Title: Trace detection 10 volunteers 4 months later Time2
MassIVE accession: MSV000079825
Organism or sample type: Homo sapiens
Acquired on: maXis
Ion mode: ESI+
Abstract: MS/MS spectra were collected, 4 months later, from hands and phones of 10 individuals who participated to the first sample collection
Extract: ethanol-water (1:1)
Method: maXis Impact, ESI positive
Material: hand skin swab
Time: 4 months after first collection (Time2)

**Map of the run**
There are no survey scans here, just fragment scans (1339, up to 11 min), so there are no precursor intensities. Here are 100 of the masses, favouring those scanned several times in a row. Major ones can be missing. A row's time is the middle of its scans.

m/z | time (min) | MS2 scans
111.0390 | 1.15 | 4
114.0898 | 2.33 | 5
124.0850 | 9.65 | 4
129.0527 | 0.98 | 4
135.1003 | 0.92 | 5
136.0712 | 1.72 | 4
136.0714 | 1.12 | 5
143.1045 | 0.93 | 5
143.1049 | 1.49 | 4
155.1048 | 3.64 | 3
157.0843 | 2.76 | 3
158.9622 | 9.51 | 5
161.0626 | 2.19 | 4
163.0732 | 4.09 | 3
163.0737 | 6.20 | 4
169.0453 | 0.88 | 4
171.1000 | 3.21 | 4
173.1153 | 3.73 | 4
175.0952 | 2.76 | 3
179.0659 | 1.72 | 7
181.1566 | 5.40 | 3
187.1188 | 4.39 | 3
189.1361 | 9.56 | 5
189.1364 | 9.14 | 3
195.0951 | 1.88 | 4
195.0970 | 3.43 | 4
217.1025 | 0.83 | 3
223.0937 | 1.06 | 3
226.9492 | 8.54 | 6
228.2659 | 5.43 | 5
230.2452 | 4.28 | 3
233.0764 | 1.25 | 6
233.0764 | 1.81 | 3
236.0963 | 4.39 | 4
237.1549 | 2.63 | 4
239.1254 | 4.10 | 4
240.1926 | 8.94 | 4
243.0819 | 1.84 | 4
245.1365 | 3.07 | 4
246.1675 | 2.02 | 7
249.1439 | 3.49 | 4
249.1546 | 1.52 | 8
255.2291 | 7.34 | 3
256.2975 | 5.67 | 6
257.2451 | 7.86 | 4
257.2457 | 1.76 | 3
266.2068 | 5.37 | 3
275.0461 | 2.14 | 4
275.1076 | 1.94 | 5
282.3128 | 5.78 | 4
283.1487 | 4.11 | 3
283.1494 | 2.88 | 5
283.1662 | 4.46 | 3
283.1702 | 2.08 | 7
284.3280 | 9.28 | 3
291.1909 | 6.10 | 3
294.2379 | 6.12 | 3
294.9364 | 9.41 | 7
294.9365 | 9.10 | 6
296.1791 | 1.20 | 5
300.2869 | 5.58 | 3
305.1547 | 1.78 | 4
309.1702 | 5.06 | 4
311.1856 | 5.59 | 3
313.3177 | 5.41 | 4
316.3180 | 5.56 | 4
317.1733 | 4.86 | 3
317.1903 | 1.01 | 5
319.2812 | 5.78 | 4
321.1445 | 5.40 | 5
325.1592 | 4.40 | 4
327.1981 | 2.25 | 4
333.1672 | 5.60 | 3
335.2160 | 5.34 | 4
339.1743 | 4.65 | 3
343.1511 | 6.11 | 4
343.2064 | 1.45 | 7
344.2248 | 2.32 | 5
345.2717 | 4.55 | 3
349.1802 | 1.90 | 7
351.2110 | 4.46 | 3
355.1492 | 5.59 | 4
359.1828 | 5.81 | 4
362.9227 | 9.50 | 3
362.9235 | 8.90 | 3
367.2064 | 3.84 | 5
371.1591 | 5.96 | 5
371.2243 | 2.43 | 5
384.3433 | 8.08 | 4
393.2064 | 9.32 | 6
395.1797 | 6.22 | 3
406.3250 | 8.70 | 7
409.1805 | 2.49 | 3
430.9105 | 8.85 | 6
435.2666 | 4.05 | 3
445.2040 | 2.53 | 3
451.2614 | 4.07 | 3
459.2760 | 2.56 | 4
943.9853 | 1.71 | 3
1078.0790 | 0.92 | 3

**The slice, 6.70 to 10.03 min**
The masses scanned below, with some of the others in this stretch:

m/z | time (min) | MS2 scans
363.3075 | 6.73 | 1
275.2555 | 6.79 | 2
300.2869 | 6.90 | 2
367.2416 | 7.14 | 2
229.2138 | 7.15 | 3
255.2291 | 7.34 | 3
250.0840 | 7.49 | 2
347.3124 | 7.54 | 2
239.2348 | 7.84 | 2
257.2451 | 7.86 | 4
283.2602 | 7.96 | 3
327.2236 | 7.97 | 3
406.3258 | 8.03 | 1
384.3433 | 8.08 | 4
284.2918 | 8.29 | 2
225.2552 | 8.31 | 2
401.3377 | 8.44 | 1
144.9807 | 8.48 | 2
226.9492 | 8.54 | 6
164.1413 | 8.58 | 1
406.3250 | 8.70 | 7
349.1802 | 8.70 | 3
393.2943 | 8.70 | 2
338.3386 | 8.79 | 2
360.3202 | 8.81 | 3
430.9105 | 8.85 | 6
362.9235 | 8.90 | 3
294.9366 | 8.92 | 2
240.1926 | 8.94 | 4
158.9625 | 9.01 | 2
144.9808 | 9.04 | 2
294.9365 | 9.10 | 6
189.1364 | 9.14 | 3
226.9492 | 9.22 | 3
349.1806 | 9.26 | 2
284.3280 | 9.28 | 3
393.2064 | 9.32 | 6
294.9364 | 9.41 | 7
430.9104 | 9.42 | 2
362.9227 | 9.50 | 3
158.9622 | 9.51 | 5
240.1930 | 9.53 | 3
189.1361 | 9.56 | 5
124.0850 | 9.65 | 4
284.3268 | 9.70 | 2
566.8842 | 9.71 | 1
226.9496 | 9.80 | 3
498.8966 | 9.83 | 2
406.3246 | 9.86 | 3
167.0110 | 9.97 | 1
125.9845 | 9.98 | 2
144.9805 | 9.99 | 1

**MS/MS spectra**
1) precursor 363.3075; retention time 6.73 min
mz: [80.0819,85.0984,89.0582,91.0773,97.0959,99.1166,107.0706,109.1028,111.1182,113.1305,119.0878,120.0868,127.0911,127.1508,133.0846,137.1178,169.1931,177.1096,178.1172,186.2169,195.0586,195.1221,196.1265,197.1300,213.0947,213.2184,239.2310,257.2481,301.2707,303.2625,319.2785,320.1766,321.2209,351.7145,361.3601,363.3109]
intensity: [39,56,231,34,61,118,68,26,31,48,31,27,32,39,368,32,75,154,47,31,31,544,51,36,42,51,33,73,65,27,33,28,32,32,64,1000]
C20H43O5+; most likely C20H42O5 as [M+H]+. No structure assigned. (p = 0.94).
Peak assignments: 363.3109: C20H43O5+ (precursor) | 301.2707: C18H37O3+ | 257.2481: C16H33O2+ | 195.1221: C8H19O5+ | 169.1931: C12H25+ | 113.1305: C8H17+ | 111.1182: C8H15+ | 109.1028: C8H13+ | 107.0706: C4H11O3+ | 99.1166: C7H15+

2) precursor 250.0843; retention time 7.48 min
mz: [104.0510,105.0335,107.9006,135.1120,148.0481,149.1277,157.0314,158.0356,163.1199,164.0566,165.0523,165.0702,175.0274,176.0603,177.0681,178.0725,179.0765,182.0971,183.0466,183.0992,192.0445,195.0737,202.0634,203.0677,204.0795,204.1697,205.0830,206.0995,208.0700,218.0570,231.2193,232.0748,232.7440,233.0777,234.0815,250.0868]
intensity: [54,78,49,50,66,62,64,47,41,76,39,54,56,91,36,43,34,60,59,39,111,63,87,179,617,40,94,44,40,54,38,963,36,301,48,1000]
C16H12NO2+; most likely C16H11NO2 as [M+H]+. No structure assigned. (p = 0.93).
Peak assignments: 250.0868: C16H12NO2+ (precursor) | 232.0748: C16H10NO+ | 204.0795: C15H10N+ | 202.0634: C15H8N+ | 165.0702: C13H9+ | 105.0335: C7H5O+ | 104.0510: C7H6N+
Chance of each structure for C16H11NO2 [M+H]+: 2-Cyano-3,3-diphenylacrylic acid, N#CC(C(=O)O)=C(c1ccccc1)c1ccccc1 0.15 | O=C1C(=CNc2ccccc2)C(=O)c2ccccc21 (in silico) 0.08 | something else 0.77

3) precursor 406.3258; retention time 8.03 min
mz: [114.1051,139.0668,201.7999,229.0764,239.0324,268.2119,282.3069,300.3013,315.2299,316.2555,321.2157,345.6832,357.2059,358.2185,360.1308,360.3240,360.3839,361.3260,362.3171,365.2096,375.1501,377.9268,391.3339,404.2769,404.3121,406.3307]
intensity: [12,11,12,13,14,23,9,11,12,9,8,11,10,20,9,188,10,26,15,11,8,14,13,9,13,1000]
Ion formula probably C25H44NO3+. This scan alone may not settle the call. (p = 0.76).
Peak assignments: 406.3307: C25H44NO3+ (precursor) | 360.3240: C24H42NO+
Chance of each structure for C25H43NO3 [M+H]+: 2-amino-3-(4-hexadecoxyphenyl)propanoic acid, CCCCCCCCCCCCCCCCOc1ccc(CC(N)C(=O)O)cc1 0.11 | 2-(hexadecylamino)-3-(4-hydroxyphenyl)propanoic acid, CCCCCCCCCCCCCCCCNC(Cc1ccc(O)cc1)C(=O)O 0.07 | something else 0.82

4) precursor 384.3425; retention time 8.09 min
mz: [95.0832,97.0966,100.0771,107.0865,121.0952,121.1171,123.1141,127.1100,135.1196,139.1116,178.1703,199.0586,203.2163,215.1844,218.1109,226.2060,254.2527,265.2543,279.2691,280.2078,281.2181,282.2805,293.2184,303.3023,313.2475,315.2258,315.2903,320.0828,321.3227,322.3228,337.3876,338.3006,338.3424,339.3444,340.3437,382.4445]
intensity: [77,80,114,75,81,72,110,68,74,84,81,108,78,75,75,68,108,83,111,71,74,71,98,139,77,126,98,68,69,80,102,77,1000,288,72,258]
Ion formula probably C23H46NO3+. This scan alone may not settle the call. (p = 0.90).
Peak assignments: 338.3424: C22H44NO+ | 315.2903: C19H39O3+ | 303.3023: C22H39+ | 282.2805: C18H36NO+ | 279.2691: C19H35O+ | 265.2543: C18H33O+ | 139.1116: C9H15O+ | 127.1100: C8H15O+ | 107.0865: C8H11+ | 100.0771: C5H10NO+

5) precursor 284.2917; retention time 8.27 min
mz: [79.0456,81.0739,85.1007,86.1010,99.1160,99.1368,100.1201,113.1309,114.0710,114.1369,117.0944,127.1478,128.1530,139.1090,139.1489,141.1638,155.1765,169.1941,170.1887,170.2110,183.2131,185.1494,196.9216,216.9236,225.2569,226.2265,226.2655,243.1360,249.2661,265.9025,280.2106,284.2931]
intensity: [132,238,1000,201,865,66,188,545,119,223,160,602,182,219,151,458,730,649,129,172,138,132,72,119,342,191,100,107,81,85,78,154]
Ion formula probably C18H38NO+. This scan alone may not settle the call. (p = 0.64).
Peak assignments: 284.2931: C18H38NO+ (precursor) | 225.2569: C16H33+ | 170.1887: C11H24N+ | 169.1941: C12H25+ | 141.1638: C10H21+ | 139.1489: C10H19+ | 127.1478: C9H19+ | 113.1309: C8H17+ | 99.1160: C7H15+ | 85.1007: C6H13+

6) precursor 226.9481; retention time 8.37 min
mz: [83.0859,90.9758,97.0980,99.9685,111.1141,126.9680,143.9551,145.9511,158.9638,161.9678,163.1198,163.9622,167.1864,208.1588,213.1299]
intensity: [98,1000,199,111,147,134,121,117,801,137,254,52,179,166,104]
Probably not a sample metabolite as such: salt cluster ion, C3HO4F3Na3+. This scan alone may not settle the call. (p = 0.89)

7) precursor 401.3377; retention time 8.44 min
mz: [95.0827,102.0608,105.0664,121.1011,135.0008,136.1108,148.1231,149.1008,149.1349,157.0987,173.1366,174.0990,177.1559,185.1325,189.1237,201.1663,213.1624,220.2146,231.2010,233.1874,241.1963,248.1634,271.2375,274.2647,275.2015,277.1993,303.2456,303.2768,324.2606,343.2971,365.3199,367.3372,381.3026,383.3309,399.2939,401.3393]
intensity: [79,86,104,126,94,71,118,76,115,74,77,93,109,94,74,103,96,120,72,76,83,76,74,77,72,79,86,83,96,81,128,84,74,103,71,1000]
Ion formula probably C27H45O2+. This scan alone may not settle the call.

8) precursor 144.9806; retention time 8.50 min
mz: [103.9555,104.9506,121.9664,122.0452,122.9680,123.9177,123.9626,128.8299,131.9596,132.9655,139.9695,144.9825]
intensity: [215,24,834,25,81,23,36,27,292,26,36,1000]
Reads as inorganic or metal-containing ion. (p = 0.80)

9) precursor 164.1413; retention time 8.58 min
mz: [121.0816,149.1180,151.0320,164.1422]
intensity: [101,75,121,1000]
Ion formula probably C11H18N+. This scan alone may not settle the call.

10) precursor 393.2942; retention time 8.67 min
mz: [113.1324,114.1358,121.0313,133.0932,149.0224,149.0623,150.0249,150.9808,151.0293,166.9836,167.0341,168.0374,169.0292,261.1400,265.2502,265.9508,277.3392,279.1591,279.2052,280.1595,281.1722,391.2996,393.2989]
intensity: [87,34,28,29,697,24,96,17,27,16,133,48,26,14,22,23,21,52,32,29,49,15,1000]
C22H42NaO4+; most likely C22H42O4 as [M+Na]+. No structure assigned.

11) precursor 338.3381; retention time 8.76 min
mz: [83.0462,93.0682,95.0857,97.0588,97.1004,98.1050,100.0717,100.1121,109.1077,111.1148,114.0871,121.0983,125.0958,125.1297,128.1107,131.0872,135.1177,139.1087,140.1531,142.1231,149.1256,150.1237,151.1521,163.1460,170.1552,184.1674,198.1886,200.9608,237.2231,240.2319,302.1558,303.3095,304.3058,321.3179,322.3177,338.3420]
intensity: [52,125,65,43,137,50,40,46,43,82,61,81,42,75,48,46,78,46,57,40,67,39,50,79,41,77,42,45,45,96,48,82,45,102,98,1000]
Composition C22H44NO+; not identified further. This scan alone may not settle the call.

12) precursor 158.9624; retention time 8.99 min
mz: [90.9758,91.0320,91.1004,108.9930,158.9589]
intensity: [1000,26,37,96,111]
Reads as salt cluster ion. This scan alone may not settle the call. (p = 0.69)

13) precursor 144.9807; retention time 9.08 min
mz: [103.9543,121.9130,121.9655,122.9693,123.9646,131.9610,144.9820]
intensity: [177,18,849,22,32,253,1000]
Reads as inorganic or metal-containing ion. (p = 0.80)

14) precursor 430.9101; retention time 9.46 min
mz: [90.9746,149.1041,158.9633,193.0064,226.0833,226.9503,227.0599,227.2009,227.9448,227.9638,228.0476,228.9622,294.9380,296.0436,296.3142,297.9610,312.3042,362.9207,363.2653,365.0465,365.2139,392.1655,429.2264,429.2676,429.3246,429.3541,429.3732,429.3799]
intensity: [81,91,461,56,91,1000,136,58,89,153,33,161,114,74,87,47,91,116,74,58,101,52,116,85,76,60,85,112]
Reads as salt cluster ion. This scan alone may not settle the call. (p = 0.76)

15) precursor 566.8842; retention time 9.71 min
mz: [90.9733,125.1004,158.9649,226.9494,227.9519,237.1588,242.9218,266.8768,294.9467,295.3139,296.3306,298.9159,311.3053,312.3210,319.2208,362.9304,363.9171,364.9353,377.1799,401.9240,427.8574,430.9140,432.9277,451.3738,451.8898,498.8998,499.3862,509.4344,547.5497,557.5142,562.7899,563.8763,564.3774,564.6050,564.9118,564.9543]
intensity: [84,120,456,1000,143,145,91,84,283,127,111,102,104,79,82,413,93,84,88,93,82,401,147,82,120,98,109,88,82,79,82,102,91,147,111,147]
Reads as salt cluster ion. This scan alone may not settle the call. (p = 0.69)

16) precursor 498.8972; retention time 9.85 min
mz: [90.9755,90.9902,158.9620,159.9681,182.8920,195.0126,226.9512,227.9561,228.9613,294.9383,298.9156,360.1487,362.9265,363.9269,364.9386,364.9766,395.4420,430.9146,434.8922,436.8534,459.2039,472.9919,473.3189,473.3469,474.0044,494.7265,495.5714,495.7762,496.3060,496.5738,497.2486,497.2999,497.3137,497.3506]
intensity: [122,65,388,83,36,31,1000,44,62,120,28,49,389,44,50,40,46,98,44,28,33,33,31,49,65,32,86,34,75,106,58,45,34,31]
Reads as salt cluster ion. (p = 0.80)

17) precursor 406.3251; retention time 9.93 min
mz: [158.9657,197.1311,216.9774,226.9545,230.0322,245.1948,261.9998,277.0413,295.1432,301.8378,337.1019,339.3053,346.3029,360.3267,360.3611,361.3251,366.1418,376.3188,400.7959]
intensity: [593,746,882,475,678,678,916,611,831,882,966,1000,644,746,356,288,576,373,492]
Ion formula probably C25H44NO3+. This scan alone may not settle the call. Some main peaks are unassigned, so the spectrum may be mixed.

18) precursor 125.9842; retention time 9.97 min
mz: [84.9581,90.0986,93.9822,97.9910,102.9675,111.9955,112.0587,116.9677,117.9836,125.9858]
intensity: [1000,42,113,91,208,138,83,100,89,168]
Probably not a sample metabolite as such: calcium adduct ion, CaC3H4NO2+. This scan alone may not settle the call. (p = 0.61)

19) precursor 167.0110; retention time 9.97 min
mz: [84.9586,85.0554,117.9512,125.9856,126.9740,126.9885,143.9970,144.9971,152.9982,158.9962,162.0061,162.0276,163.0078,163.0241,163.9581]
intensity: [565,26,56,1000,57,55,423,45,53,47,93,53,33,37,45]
Probably not a sample metabolite as such: calcium adduct ion, CaC5H7N2O2+. This scan alone may not settle the call. (p = 0.65)

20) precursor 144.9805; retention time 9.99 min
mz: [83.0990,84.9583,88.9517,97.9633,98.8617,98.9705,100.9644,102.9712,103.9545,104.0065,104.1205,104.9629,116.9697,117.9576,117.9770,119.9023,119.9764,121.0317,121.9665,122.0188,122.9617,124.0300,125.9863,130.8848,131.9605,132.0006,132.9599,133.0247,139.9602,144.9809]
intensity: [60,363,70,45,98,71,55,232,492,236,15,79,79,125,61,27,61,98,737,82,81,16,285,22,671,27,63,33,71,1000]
Reads as inorganic or metal-containing ion. This scan alone may not settle the call. (p = 0.71)

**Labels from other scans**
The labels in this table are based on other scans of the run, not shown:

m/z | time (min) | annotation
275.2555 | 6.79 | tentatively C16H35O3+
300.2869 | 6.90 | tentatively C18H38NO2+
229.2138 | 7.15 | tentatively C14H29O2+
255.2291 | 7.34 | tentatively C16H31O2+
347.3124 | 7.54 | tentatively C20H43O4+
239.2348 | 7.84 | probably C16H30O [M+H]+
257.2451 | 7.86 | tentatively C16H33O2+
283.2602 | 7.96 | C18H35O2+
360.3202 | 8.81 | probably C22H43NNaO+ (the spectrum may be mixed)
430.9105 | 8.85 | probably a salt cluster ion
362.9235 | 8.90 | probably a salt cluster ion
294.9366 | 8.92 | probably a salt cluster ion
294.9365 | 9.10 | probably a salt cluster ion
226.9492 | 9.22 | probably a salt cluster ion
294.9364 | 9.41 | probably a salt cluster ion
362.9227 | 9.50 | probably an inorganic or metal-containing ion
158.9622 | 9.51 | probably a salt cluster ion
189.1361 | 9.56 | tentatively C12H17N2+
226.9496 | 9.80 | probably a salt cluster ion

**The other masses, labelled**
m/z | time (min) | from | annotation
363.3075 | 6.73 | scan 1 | probably C20H42O5 [M+H]+
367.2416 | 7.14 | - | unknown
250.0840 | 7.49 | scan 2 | probably C16H11NO2 [M+H]+
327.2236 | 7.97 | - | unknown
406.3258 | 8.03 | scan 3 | tentatively C25H44NO3+
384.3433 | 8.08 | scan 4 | tentatively C23H46NO3+
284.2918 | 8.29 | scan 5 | tentatively C18H38NO+
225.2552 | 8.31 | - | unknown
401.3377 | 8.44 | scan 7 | tentatively C27H45O2+
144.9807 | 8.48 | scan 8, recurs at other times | probably an inorganic or metal-containing ion (perhaps background, or a peak's tail)
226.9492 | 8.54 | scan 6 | probably a salt cluster ion
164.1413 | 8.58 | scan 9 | tentatively C11H18N+
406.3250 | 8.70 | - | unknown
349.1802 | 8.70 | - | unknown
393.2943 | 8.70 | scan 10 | probably C22H42O4 [M+Na]+
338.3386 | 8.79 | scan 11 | probably C22H44NO+
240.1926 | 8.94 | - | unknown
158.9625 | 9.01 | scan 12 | probably a salt cluster ion
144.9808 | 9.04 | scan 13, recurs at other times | probably an inorganic or metal-containing ion (perhaps background, or a peak's tail)
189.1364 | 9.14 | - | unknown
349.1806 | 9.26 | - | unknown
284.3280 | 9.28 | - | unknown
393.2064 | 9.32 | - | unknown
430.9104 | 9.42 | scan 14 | probably a salt cluster ion
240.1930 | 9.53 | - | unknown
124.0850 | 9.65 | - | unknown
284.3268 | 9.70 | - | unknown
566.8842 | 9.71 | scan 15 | probably a salt cluster ion
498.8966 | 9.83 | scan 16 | probably a salt cluster ion
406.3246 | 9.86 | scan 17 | tentatively C25H44NO3+ (the spectrum may be mixed)
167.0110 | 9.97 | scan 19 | probably a calcium adduct ion
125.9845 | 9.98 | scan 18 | probably a calcium adduct ion
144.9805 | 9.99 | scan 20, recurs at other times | probably an inorganic or metal-containing ion (perhaps background, or a peak's tail)